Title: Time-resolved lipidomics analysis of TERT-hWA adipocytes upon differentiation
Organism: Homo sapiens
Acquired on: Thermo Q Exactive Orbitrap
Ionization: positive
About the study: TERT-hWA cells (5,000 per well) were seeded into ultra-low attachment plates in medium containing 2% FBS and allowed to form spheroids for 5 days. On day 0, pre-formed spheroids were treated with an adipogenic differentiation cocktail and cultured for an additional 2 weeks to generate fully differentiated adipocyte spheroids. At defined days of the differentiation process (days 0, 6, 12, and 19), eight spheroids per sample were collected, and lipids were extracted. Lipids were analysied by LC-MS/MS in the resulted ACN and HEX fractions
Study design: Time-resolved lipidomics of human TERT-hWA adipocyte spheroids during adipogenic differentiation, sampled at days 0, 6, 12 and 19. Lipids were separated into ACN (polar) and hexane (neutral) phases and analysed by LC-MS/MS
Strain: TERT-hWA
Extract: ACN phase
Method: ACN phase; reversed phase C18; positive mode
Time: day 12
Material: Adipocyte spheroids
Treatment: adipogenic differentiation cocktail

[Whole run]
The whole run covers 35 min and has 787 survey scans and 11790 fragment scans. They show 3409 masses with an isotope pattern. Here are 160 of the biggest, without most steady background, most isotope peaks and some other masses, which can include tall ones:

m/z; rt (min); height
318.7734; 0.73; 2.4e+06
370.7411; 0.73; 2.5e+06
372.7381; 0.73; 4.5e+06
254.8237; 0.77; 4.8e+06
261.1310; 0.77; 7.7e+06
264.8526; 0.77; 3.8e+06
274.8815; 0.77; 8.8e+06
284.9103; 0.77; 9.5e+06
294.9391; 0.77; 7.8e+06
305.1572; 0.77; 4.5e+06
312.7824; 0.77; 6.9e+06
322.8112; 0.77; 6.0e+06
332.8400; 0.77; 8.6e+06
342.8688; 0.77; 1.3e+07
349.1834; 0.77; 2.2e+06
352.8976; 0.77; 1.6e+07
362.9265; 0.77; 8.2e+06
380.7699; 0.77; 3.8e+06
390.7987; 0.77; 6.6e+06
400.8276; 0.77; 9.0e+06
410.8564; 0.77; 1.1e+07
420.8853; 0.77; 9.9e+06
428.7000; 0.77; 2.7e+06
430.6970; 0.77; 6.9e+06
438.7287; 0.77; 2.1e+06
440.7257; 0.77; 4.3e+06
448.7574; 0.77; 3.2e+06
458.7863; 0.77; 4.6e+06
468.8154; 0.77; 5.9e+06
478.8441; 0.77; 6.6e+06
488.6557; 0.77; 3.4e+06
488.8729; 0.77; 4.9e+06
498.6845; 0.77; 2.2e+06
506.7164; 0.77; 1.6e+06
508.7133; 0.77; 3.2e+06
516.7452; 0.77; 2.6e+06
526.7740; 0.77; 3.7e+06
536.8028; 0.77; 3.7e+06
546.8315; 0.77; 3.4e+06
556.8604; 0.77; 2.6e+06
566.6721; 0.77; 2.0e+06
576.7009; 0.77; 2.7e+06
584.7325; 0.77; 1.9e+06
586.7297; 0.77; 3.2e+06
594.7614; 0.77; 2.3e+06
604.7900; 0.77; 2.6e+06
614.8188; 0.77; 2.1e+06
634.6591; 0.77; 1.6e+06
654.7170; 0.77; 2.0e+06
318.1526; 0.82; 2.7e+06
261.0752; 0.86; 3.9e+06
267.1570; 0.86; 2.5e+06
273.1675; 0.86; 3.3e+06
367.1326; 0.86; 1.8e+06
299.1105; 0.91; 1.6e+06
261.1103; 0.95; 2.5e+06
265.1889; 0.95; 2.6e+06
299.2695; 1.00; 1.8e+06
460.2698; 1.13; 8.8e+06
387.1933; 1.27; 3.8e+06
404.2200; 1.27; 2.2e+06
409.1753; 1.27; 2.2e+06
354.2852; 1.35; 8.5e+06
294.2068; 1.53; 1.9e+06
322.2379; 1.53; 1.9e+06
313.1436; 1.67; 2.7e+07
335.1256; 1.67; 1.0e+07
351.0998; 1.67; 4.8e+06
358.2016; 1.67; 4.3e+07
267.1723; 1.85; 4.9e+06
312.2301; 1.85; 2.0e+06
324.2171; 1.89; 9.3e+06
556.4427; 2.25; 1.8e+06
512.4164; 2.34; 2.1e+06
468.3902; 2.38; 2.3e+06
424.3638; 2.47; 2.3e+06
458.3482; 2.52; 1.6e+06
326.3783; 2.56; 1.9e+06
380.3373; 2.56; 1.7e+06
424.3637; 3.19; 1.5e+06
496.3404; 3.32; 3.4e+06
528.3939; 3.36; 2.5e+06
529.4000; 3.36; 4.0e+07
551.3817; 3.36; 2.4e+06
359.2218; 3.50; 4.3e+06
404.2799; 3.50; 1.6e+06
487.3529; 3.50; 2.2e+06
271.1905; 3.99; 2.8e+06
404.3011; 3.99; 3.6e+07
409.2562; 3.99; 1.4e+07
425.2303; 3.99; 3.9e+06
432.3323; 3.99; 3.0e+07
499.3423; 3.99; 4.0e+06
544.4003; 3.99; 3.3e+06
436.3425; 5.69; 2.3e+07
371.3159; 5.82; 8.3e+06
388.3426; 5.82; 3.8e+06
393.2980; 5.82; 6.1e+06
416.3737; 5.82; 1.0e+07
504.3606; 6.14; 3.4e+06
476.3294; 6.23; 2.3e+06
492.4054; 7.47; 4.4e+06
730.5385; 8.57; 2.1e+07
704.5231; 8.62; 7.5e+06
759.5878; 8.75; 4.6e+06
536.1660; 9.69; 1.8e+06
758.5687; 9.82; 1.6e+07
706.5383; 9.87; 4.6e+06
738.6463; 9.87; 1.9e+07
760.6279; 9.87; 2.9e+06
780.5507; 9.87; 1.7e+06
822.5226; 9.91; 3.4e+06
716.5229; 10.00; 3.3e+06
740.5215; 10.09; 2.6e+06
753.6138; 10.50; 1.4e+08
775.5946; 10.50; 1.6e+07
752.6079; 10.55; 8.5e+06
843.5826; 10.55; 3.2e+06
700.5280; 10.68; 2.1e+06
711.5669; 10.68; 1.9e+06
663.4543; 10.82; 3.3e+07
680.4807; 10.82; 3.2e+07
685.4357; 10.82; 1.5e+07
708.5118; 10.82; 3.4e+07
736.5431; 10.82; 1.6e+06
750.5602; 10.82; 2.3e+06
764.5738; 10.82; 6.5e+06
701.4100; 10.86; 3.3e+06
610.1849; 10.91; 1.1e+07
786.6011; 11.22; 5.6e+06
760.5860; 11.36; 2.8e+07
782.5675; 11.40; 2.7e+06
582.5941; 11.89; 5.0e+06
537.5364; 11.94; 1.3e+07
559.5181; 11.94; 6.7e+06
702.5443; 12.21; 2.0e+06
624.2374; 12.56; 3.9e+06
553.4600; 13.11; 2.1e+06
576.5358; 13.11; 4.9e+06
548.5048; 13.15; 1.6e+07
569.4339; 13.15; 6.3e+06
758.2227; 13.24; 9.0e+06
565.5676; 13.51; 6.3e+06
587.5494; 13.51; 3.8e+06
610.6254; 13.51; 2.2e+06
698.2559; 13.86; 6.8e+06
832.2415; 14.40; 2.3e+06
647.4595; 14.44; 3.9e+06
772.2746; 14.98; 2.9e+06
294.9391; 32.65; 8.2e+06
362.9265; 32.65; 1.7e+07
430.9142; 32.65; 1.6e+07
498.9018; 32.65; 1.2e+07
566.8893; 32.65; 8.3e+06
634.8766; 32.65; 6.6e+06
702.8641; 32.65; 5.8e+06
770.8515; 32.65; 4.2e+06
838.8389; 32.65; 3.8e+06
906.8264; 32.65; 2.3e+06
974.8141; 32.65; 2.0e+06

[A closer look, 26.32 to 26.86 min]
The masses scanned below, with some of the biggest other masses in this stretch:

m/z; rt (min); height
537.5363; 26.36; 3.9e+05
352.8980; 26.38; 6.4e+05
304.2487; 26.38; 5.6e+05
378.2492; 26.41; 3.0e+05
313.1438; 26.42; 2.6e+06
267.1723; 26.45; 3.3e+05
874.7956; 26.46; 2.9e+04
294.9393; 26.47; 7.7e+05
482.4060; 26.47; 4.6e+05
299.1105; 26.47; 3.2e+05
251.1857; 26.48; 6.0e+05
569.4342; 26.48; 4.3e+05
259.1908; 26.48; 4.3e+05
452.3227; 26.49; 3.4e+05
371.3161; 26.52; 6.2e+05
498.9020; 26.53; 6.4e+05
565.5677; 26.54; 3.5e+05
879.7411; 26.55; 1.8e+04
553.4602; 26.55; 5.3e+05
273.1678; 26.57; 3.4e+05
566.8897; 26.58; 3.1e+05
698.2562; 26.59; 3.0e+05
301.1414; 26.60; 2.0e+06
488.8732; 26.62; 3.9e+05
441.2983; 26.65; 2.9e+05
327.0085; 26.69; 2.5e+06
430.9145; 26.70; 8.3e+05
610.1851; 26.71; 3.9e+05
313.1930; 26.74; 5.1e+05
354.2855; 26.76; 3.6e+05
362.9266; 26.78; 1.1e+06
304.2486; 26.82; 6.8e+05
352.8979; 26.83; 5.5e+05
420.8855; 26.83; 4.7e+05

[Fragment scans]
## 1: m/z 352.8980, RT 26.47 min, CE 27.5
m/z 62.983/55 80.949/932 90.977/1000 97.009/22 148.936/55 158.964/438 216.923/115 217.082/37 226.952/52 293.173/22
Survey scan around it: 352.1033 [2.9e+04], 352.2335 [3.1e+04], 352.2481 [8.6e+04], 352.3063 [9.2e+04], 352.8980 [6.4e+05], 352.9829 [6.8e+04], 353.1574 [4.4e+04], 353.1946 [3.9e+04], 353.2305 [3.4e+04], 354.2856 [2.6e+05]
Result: Likely inorganic or metal-containing ion. Estimated probability 0.80.

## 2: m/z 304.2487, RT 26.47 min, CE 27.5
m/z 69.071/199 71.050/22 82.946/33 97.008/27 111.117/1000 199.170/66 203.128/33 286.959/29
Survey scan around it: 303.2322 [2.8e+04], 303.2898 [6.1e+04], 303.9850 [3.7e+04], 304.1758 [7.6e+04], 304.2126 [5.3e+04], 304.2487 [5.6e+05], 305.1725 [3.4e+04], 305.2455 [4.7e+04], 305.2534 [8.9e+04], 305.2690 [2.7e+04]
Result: [M+NH4]+ of C16H30O4, probably 2,2,4-Trimethyl-1,3-pentadienol diisobutyrate, CC(C)C(=O)OCC(C)(C)C(OC(=O)C(C)C)C(C)C. Estimated probability 0.88. Likely class: Carboxylic acids and derivatives.
Peak assignments: 199.170 C12H23O2+ | 111.117 C8H15+ | 69.071 C5H9+
Possible structures for C16H30O4 [M+NH4]+ (probability): 2,2,4-Trimethyl-1,3-pentadienol diisobutyrate, CC(C)C(=O)OCC(C)(C)C(OC(=O)C(C)C)C(C)C, p=88% | (3-butanoyloxy-2,2,4-trimethylpentyl) butanoate, CCCC(=O)OCC(C)(C)C(OC(=O)CCC)C(C)C, p=4% | other, p=8%

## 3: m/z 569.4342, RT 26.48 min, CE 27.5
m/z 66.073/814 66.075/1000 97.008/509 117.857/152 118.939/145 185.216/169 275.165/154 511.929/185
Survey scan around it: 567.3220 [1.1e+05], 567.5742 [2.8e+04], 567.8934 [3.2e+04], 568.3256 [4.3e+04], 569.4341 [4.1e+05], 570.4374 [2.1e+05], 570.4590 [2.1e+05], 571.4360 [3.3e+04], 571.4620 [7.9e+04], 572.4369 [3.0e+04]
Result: The ion is C35H62KO3+. This ion alone may not settle the call. Much of the strong signal is not assigned to this ion.

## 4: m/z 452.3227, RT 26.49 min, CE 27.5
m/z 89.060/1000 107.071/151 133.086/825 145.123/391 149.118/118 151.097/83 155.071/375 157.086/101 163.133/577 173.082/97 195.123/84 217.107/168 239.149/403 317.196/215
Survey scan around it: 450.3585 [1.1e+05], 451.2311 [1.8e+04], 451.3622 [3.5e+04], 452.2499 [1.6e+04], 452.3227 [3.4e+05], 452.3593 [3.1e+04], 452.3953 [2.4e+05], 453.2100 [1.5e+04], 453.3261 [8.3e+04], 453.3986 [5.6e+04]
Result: [M+NH4]+ of C22H42O8, probably Bis[2-(2-butoxyethoxy)ethyl] hexandioate, CCCCOCCOCCOC(=O)CCCCC(=O)OCCOCCOCCCC. Estimated probability 0.72.
Peak assignments: 239.149 C10H23O6+ | 217.107 C10H17O5+ | 195.123 C8H19O5+ | 173.082 C8H13O4+ | 163.133 C8H19O3+ (piece *OCCOCCOCCCC) | 157.086 C8H13O3+ | 155.071 C8H11O3+ | 151.097 C6H15O4+ | 149.118 C7H17O3+ | 145.123 C8H17O2+ (piece *CCOCCOCCCC) | 133.086 C6H13O3+ | 107.071 C4H11O3+ | 89.060 C4H9O2+
Possible structures for C22H42O8 [M+NH4]+ (probability): Bis[2-(2-butoxyethoxy)ethyl] hexandioate, CCCCOCCOCCOC(=O)CCCCC(=O)OCCOCCOCCCC, p=72% | other, p=28%

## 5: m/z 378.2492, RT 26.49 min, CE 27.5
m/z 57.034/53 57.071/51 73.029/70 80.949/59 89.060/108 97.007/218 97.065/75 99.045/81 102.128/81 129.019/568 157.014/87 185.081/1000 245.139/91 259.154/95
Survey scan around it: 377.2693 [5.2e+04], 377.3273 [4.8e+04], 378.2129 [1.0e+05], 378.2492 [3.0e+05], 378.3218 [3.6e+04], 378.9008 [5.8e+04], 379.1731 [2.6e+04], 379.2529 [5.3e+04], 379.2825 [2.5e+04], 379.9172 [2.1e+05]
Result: [M+NH4]+ of C18H32O7, probably Tributyl citrate, CCCCOC(=O)CC(O)(CC(=O)OCCCC)C(=O)OCCCC. Estimated probability 0.78. Likely class: Carboxylic acids and derivatives.
Peak assignments: 259.154 C13H23O5+ | 245.139 C12H21O5+ (piece *C(O)(CC(=O)OCCCC)C(=O)OCCCC) | 185.081 C9H13O4+ | 157.014 C6H5O5+ | 129.019 C5H5O4+ | 99.045 C5H7O2+ | 97.065 C6H9O+ | 89.060 C4H9O2+ | 73.029 C3H5O2+ | 57.071 C4H9+ (piece *CCCC) | 57.034 C3H5O+
Possible structures for C18H32O7 [M+NH4]+ (probability): Tributyl citrate, CCCCOC(=O)CC(O)(CC(=O)OCCCC)C(=O)OCCCC, p=78% | tris(2-methylpropyl) 2-hydroxypropane-1,2,3-tricarboxylate, CC(C)COC(=O)CC(O)(CC(=O)OCC(C)C)C(=O)OCC(C)C, p=5% | other, p=17%

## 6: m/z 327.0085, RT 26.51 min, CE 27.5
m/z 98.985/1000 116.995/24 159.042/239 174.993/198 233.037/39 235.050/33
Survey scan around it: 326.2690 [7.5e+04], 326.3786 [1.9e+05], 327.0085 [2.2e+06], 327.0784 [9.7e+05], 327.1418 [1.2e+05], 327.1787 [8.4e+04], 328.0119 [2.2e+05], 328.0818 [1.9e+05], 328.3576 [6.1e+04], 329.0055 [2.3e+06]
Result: Tentative composition C9H19Cl3O4P+.

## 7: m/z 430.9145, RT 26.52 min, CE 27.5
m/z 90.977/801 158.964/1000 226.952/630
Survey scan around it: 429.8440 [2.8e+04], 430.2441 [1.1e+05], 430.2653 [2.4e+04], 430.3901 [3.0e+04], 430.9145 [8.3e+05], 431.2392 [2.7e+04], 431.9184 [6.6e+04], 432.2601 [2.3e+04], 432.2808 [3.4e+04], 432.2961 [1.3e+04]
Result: Likely salt cluster ion. Estimated probability 0.84.

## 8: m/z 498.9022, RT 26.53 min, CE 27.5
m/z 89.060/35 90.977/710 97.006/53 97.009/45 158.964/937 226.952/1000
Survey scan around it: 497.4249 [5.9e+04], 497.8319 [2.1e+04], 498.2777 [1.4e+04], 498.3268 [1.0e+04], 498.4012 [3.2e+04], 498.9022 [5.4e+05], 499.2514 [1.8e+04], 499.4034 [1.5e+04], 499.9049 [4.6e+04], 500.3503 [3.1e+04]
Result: Likely salt cluster ion. Estimated probability 0.96.

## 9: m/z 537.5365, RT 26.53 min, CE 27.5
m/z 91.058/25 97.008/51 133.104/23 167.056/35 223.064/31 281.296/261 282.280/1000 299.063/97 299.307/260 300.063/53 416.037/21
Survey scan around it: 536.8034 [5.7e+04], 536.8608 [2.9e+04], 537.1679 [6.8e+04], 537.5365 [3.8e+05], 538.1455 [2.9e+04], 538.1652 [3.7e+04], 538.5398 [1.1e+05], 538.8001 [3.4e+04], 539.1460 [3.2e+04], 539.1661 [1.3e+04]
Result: Formula candidates: C34H69N2O2+ 0.52. If right, neutral C34H68N2O2, [M+H]+. Assuming C34H69N2O2+: assigned ions: 299.307 C18H39N2O+, 282.280 C18H36NO+, 281.296 C18H37N2+.

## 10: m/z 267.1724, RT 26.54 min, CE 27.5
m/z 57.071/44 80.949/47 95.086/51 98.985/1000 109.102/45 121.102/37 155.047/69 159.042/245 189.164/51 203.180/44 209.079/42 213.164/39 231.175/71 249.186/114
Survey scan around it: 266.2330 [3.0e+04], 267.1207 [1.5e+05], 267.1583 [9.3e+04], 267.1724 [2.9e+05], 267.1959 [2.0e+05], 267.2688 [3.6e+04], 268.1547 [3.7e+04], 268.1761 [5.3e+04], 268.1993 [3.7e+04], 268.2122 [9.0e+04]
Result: [M+H]+ of C12H27O4P; best candidate, uncertain: Tributyl phosphate, CCCCOP(=O)(OCCCC)OCCCC. Estimated probability 0.55. Likely class: Organic phosphoric acids and derivatives. A better scan would help confirm this. The spectrum may be mixed.
Peak assignments: 155.047 C4H12O4P+ | 109.102 C8H13+ | 98.985 H4O4P+ | 95.086 C7H11+ | 57.071 C4H9+
Possible structures for C12H27O4P [M+H]+ (probability): Tributyl phosphate, CCCCOP(=O)(OCCCC)OCCCC, p=55% | Triisobutyl phosphate, CC(C)COP(=O)(OCC(C)C)OCC(C)C, p=5% | other, p=40%

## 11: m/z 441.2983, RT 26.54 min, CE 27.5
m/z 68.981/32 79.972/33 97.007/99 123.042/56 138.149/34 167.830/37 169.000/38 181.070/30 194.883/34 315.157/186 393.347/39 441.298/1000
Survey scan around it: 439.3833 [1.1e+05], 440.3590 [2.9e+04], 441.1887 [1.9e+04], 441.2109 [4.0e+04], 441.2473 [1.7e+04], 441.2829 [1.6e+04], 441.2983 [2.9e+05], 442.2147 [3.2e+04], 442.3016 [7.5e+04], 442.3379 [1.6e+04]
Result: The ion is C26H42NaO4+. This ion alone may not settle the call.

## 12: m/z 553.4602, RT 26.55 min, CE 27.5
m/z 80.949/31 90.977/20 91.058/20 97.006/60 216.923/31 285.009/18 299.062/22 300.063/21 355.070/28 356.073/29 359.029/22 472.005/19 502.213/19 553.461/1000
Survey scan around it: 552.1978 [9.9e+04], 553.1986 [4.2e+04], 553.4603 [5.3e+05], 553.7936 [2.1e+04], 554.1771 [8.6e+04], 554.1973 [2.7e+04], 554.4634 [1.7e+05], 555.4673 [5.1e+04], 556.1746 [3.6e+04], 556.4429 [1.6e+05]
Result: The ion is C35H62NaO3+. This ion alone may not settle the call.

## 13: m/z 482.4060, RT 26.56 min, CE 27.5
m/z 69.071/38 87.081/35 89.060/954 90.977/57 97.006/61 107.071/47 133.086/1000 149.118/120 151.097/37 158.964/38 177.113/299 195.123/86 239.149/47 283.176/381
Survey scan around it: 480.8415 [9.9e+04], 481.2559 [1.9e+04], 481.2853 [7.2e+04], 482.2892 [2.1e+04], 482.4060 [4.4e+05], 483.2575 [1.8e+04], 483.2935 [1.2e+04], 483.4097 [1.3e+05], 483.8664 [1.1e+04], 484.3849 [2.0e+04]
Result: Likely formula C25H52O7 ([M+NH4]+, ion C25H56NO7+). Estimated probability 0.90. Likely class: Organooxygen compounds.
Peak assignments: 283.176 C12H27O7+ | 239.149 C10H23O6+ | 195.123 C8H19O5+ | 149.118 C7H17O3+ | 107.071 C4H11O3+
Possible structures for C25H52O7 [M+NH4]+ (probability): CCCCCCCCCCCCCOCCOCCOCCOCCOCCOCCO, p=27% | CCCCCCCCCCCC(C)OCCOCCOCCOCCOCCOCCO (in silico), p=8% | other, p=65%

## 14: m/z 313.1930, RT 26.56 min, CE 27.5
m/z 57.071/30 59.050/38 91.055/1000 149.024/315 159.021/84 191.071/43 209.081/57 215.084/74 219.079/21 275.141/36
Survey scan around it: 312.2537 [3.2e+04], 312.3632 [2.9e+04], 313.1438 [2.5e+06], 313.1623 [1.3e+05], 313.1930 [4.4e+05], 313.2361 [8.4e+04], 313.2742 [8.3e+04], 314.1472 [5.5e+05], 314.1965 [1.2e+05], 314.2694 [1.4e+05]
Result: Formula candidates: C17H30O3P+ 0.33. Small ions: 91.055 C7H7+. The spectrum may be mixed.

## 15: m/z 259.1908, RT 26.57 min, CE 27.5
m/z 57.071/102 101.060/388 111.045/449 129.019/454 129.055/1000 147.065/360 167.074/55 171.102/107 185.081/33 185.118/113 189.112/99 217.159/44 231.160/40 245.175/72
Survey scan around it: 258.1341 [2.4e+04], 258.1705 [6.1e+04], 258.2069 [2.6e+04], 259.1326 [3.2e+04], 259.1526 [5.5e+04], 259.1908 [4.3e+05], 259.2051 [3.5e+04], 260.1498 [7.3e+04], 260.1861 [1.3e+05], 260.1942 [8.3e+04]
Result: Likely formula C14H26O4 ([M+H]+, ion C14H27O4+). Estimated probability 1.00. Likely class: Fatty Acyls.
Peak assignments: 245.175 C13H25O4+ | 231.160 C12H23O4+ | 189.112 C9H17O4+ | 185.118 C10H17O3+ | 171.102 C9H15O3+ | 147.065 C6H11O4+ | 129.055 C6H9O3+ | 111.045 C6H7O2+ | 101.060 C5H9O2+ | 57.071 C4H9+

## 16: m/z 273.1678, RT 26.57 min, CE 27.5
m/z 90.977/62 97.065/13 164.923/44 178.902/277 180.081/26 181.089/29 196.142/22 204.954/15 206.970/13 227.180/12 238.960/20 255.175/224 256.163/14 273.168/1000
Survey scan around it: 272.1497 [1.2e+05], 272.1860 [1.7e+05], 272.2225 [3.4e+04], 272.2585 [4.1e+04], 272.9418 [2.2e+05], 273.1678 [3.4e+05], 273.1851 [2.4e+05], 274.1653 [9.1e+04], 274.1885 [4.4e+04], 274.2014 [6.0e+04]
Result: The ion is C12H26NaO5+. This ion alone may not settle the call. The spectrum may be mixed.

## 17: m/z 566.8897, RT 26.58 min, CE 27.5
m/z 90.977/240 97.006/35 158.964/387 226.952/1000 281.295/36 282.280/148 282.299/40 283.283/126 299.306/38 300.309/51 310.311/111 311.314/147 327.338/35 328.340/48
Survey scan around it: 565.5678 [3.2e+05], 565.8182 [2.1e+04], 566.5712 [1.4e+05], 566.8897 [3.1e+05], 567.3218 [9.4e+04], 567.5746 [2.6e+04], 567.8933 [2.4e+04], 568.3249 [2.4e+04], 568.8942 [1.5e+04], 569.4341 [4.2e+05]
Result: Likely salt cluster ion. Estimated probability 0.82.

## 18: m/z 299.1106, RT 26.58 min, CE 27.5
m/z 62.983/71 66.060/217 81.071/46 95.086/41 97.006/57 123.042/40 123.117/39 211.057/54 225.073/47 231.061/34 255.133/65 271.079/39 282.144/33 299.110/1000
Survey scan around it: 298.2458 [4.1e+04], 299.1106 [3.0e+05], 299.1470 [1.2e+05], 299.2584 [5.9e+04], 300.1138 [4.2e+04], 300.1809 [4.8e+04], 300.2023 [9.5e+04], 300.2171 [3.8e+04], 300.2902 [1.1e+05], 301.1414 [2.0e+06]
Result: Likely formula C12H20O7 ([M+Na]+, ion C12H20NaO7+).

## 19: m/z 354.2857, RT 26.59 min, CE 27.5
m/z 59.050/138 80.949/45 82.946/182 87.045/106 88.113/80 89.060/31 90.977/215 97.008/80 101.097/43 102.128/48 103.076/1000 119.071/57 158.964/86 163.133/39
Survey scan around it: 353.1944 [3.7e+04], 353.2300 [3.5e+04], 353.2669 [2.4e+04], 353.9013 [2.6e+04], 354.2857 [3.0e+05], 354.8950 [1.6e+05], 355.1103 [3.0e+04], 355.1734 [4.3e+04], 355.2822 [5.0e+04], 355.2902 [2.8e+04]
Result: [M+NH4]+ of C17H36O6; best candidate, uncertain: CCCCOCCOCCOCOCCOCCOCCCC. Estimated probability 0.61.
Peak assignments: 119.071 C5H11O3+ | 103.076 C5H11O2+ | 101.097 C6H13O+ | 87.045 C4H7O2+ | 59.050 C3H7O+
Possible structures for C17H36O6 [M+NH4]+ (probability): CCCCOCCOCCOCOCCOCCOCCCC, p=61% | other, p=39%

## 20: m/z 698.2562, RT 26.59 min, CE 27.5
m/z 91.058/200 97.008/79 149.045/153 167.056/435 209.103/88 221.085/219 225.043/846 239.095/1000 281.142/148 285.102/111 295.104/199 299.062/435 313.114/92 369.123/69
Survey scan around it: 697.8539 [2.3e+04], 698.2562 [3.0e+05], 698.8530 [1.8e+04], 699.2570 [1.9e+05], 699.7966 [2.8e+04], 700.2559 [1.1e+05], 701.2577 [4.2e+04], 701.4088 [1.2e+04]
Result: Likely siloxane background ion. Estimated probability 0.95.

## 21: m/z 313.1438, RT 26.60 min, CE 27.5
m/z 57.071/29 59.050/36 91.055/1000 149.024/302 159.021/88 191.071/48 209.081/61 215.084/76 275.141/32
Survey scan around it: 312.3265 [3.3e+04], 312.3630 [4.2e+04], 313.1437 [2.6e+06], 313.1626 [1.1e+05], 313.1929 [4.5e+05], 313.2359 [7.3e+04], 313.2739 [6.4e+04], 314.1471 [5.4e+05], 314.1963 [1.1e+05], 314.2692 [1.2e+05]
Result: [M+H]+ of C19H20O4; probably Benzyl butyl phthalate, CCCCOC(=O)c1ccccc1C(=O)OCc1ccccc1 or a near isomer. Estimated probability 0.83. Likely class: Benzene and substituted derivatives.
Peak assignments: 209.081 C11H13O4+ | 191.071 C11H11O3+ | 149.024 C8H5O3+ | 91.055 C7H7+

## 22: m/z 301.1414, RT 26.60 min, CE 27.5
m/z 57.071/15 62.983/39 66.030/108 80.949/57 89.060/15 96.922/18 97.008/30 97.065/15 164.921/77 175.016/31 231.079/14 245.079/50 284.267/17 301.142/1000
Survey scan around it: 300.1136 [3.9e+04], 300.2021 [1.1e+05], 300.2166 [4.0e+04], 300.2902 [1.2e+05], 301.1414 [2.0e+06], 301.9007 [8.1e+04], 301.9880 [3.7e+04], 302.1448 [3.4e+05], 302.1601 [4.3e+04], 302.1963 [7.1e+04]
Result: Tentative composition C16H22NaO4+.

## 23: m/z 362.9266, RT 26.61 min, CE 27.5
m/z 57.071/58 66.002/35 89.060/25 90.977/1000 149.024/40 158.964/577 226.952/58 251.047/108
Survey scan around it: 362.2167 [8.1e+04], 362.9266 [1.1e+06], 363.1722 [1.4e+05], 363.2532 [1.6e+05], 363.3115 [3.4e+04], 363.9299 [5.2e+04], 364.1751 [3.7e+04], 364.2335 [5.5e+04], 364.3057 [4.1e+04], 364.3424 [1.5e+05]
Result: Likely salt cluster ion. Estimated probability 0.94.

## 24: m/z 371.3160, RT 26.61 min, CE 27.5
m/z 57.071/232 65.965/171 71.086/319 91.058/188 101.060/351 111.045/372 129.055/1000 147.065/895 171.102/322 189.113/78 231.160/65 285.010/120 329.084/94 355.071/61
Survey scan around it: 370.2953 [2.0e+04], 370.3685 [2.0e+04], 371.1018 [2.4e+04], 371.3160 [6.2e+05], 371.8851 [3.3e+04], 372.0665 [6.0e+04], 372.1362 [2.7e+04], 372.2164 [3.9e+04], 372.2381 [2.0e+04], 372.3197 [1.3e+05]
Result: [M+H]+ of C22H42O4, probably Di(2-ethylhexyl) adipate, CCCCC(CC)COC(=O)CCCCC(=O)OCC(CC)CCCC. Estimated probability 0.86.
Peak assignments: 231.160 C12H23O4+ | 189.113 C9H17O4+ | 171.102 C9H15O3+ | 147.065 C6H11O4+ | 129.055 C6H9O3+ | 111.045 C6H7O2+ | 101.060 C5H9O2+ | 71.086 C5H11+ | 57.071 C4H9+ (piece *CCCC)
Possible structures for C22H42O4 [M+H]+ (probability): Di(2-ethylhexyl) adipate, CCCCC(CC)COC(=O)CCCCC(=O)OCC(CC)CCCC, p=86% | other, p=14%

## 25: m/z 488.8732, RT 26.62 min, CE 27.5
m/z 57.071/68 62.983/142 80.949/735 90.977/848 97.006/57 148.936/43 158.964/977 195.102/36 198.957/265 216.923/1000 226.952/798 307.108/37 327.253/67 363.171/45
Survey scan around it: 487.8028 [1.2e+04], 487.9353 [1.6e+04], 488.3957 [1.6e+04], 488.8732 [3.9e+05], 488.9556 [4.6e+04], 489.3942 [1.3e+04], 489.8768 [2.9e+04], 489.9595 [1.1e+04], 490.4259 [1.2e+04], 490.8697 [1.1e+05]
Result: Likely inorganic or metal-containing ion. Estimated probability 0.80.

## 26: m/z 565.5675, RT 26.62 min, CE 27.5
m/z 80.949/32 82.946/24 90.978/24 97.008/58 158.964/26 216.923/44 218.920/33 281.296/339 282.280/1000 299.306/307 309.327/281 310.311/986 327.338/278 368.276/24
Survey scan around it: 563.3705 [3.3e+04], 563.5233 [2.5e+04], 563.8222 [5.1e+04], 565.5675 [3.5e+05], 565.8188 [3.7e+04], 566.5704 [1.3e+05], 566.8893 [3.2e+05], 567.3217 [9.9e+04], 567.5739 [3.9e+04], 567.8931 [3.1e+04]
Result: [M+H]+ of C36H72N2O2; probably N-[2-(hexadecanoylamino)ethyl]octadecanamide, CCCCCCCCCCCCCCCCCC(=O)NCCNC(=O)CCCCCCCCCCCCCCC or a near isomer. Estimated probability 0.72. Likely class: Fatty Acyls.
Peak assignments: 327.338 C20H43N2O+ | 310.311 C20H40NO+ | 309.327 C20H41N2+ | 299.306 C18H39N2O+ | 282.280 C18H36NO+ | 281.296 C18H37N2+

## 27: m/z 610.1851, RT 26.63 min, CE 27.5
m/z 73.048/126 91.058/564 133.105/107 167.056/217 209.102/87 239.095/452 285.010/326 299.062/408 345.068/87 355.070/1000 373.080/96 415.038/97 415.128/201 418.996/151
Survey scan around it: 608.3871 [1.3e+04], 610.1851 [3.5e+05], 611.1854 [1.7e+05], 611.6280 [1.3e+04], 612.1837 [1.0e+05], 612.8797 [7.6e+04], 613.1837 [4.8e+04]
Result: Likely siloxane background ion. Estimated probability 0.95.

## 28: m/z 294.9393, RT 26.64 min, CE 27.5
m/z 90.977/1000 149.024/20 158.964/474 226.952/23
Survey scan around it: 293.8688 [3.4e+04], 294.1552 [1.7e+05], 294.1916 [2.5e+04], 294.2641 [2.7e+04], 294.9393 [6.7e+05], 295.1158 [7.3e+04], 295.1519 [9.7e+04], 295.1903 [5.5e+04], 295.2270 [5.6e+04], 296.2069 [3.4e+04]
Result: Likely salt cluster ion. Estimated probability 0.80.

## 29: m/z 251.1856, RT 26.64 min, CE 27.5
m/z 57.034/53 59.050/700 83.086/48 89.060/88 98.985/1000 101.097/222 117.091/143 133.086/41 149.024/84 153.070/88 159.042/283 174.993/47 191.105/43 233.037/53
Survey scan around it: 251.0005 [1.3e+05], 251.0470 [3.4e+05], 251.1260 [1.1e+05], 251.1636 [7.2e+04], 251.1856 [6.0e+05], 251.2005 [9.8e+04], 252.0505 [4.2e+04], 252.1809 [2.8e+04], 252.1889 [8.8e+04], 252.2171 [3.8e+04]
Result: Likely formula C12H26O5 ([M+H]+, ion C12H27O5+). The spectrum may be mixed.

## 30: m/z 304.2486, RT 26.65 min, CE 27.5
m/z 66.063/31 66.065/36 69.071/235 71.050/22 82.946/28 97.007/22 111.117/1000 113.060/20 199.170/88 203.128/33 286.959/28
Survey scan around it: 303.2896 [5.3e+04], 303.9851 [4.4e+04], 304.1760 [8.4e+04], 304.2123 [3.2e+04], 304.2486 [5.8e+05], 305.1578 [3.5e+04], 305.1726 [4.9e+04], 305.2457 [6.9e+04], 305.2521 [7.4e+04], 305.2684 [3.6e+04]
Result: [M+NH4]+ of C16H30O4, probably 2,2,4-Trimethyl-1,3-pentadienol diisobutyrate, CC(C)C(=O)OCC(C)(C)C(OC(=O)C(C)C)C(C)C. Estimated probability 0.88. Likely class: Carboxylic acids and derivatives.
Peak assignments: 199.170 C12H23O2+ | 111.117 C8H15+ | 69.071 C5H9+
Possible structures for C16H30O4 [M+NH4]+ (probability): 2,2,4-Trimethyl-1,3-pentadienol diisobutyrate, CC(C)C(=O)OCC(C)(C)C(OC(=O)C(C)C)C(C)C, p=88% | (3-butanoyloxy-2,2,4-trimethylpentyl) butanoate, CCCC(=O)OCC(C)(C)C(OC(=O)CCC)C(C)C, p=4% | other, p=8%

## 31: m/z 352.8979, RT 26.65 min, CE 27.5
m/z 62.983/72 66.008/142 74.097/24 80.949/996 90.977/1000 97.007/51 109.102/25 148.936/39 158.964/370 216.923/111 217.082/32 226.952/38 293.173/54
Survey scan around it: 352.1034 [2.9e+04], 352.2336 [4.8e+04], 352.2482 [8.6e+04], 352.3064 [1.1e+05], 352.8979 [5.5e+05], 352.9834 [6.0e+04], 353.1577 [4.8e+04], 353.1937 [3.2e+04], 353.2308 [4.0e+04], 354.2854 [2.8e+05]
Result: Likely inorganic or metal-containing ion. Estimated probability 0.80.

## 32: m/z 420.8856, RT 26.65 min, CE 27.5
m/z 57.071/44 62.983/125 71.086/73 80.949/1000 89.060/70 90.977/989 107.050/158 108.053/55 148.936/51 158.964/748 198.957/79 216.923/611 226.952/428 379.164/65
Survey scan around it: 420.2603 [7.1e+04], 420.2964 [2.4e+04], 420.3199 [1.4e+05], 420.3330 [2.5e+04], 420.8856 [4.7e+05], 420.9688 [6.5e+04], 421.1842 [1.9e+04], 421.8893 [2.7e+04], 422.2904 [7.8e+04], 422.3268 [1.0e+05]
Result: Likely inorganic or metal-containing ion. Estimated probability 0.80.

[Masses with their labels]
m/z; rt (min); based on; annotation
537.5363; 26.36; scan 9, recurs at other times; unlabelled (perhaps background, or a peak's tail)
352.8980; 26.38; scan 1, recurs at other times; probably an inorganic or metal-containing ion (perhaps background, or a peak's tail)
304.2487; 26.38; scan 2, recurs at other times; likely 2,2,4-Trimethyl-1,3-pentadienol diisobutyrate, C16H30O4 [M+NH4]+, usually a lab contaminant (perhaps background, or a peak's tail)
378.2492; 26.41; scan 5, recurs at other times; likely Tributyl citrate, C18H32O7 [M+NH4]+, usually a lab contaminant (perhaps background, or a peak's tail)
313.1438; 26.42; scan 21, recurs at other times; likely Benzyl butyl phthalate or an isomer, C19H20O4 [M+H]+, usually a lab contaminant (perhaps background, or a peak's tail)
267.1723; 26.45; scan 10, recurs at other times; tentatively Tributyl phosphate, C12H27O4P [M+H]+ (the spectrum may be mixed), usually a lab contaminant (perhaps background, or a peak's tail)
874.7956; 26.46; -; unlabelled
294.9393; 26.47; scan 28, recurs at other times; probably a salt cluster ion (perhaps background, or a peak's tail)
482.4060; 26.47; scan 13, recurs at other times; probably C25H52O7 [M+NH4]+ (perhaps background, or a peak's tail)
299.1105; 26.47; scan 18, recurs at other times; probably C12H20O7 [M+Na]+ (perhaps background, or a peak's tail)
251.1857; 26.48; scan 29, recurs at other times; probably C12H26O5 [M+H]+ (the spectrum may be mixed) (perhaps background, or a peak's tail)
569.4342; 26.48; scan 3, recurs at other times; probably C35H62KO3+ (the spectrum may be mixed) (perhaps background, or a peak's tail)
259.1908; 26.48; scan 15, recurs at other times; probably C14H26O4 [M+H]+ (perhaps background, or a peak's tail)
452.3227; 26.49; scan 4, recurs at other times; likely Bis[2-(2-butoxyethoxy)ethyl] hexandioate, C22H42O8 [M+NH4]+, usually a lab contaminant (perhaps background, or a peak's tail)
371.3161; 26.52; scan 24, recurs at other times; likely Di(2-ethylhexyl) adipate, C22H42O4 [M+H]+, usually a lab contaminant (perhaps background, or a peak's tail)
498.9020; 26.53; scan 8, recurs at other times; probably a salt cluster ion (perhaps background, or a peak's tail)
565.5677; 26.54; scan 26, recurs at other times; likely N-[2-(hexadecanoylamino)ethyl]octadecanamide or an isomer, C36H72N2O2 [M+H]+, usually a lab contaminant (perhaps background, or a peak's tail)
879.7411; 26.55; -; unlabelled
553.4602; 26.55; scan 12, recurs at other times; probably C35H62NaO3+ (perhaps background, or a peak's tail)
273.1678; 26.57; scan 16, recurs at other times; probably C12H26NaO5+ (the spectrum may be mixed) (perhaps background, or a peak's tail)
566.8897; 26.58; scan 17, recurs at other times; probably a salt cluster ion (perhaps background, or a peak's tail)
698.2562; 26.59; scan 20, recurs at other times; probably a siloxane background ion (perhaps background, or a peak's tail)
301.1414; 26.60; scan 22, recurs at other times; tentatively C16H22NaO4+ (perhaps background, or a peak's tail)
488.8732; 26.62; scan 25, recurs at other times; probably an inorganic or metal-containing ion (perhaps background, or a peak's tail)
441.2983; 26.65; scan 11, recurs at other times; probably C26H42NaO4+ (perhaps background, or a peak's tail)
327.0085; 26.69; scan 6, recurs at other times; tentatively C9H19Cl3O4P+ (perhaps background, or a peak's tail)
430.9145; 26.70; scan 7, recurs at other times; probably a salt cluster ion (perhaps background, or a peak's tail)
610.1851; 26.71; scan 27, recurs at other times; probably a siloxane background ion (perhaps background, or a peak's tail)
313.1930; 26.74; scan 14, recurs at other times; unlabelled (perhaps background, or a peak's tail)
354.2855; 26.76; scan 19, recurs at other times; tentatively CCCCOCCOCCOCOCCOCCOCCCC, C17H36O6 [M+NH4]+, usually a lab contaminant (perhaps background, or a peak's tail)
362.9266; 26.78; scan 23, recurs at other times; probably a salt cluster ion (perhaps background, or a peak's tail)
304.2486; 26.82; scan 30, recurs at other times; likely 2,2,4-Trimethyl-1,3-pentadienol diisobutyrate, C16H30O4 [M+NH4]+, usually a lab contaminant (perhaps background, or a peak's tail)
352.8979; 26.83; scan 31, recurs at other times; probably an inorganic or metal-containing ion (perhaps background, or a peak's tail)
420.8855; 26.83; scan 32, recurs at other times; probably an inorganic or metal-containing ion (perhaps background, or a peak's tail)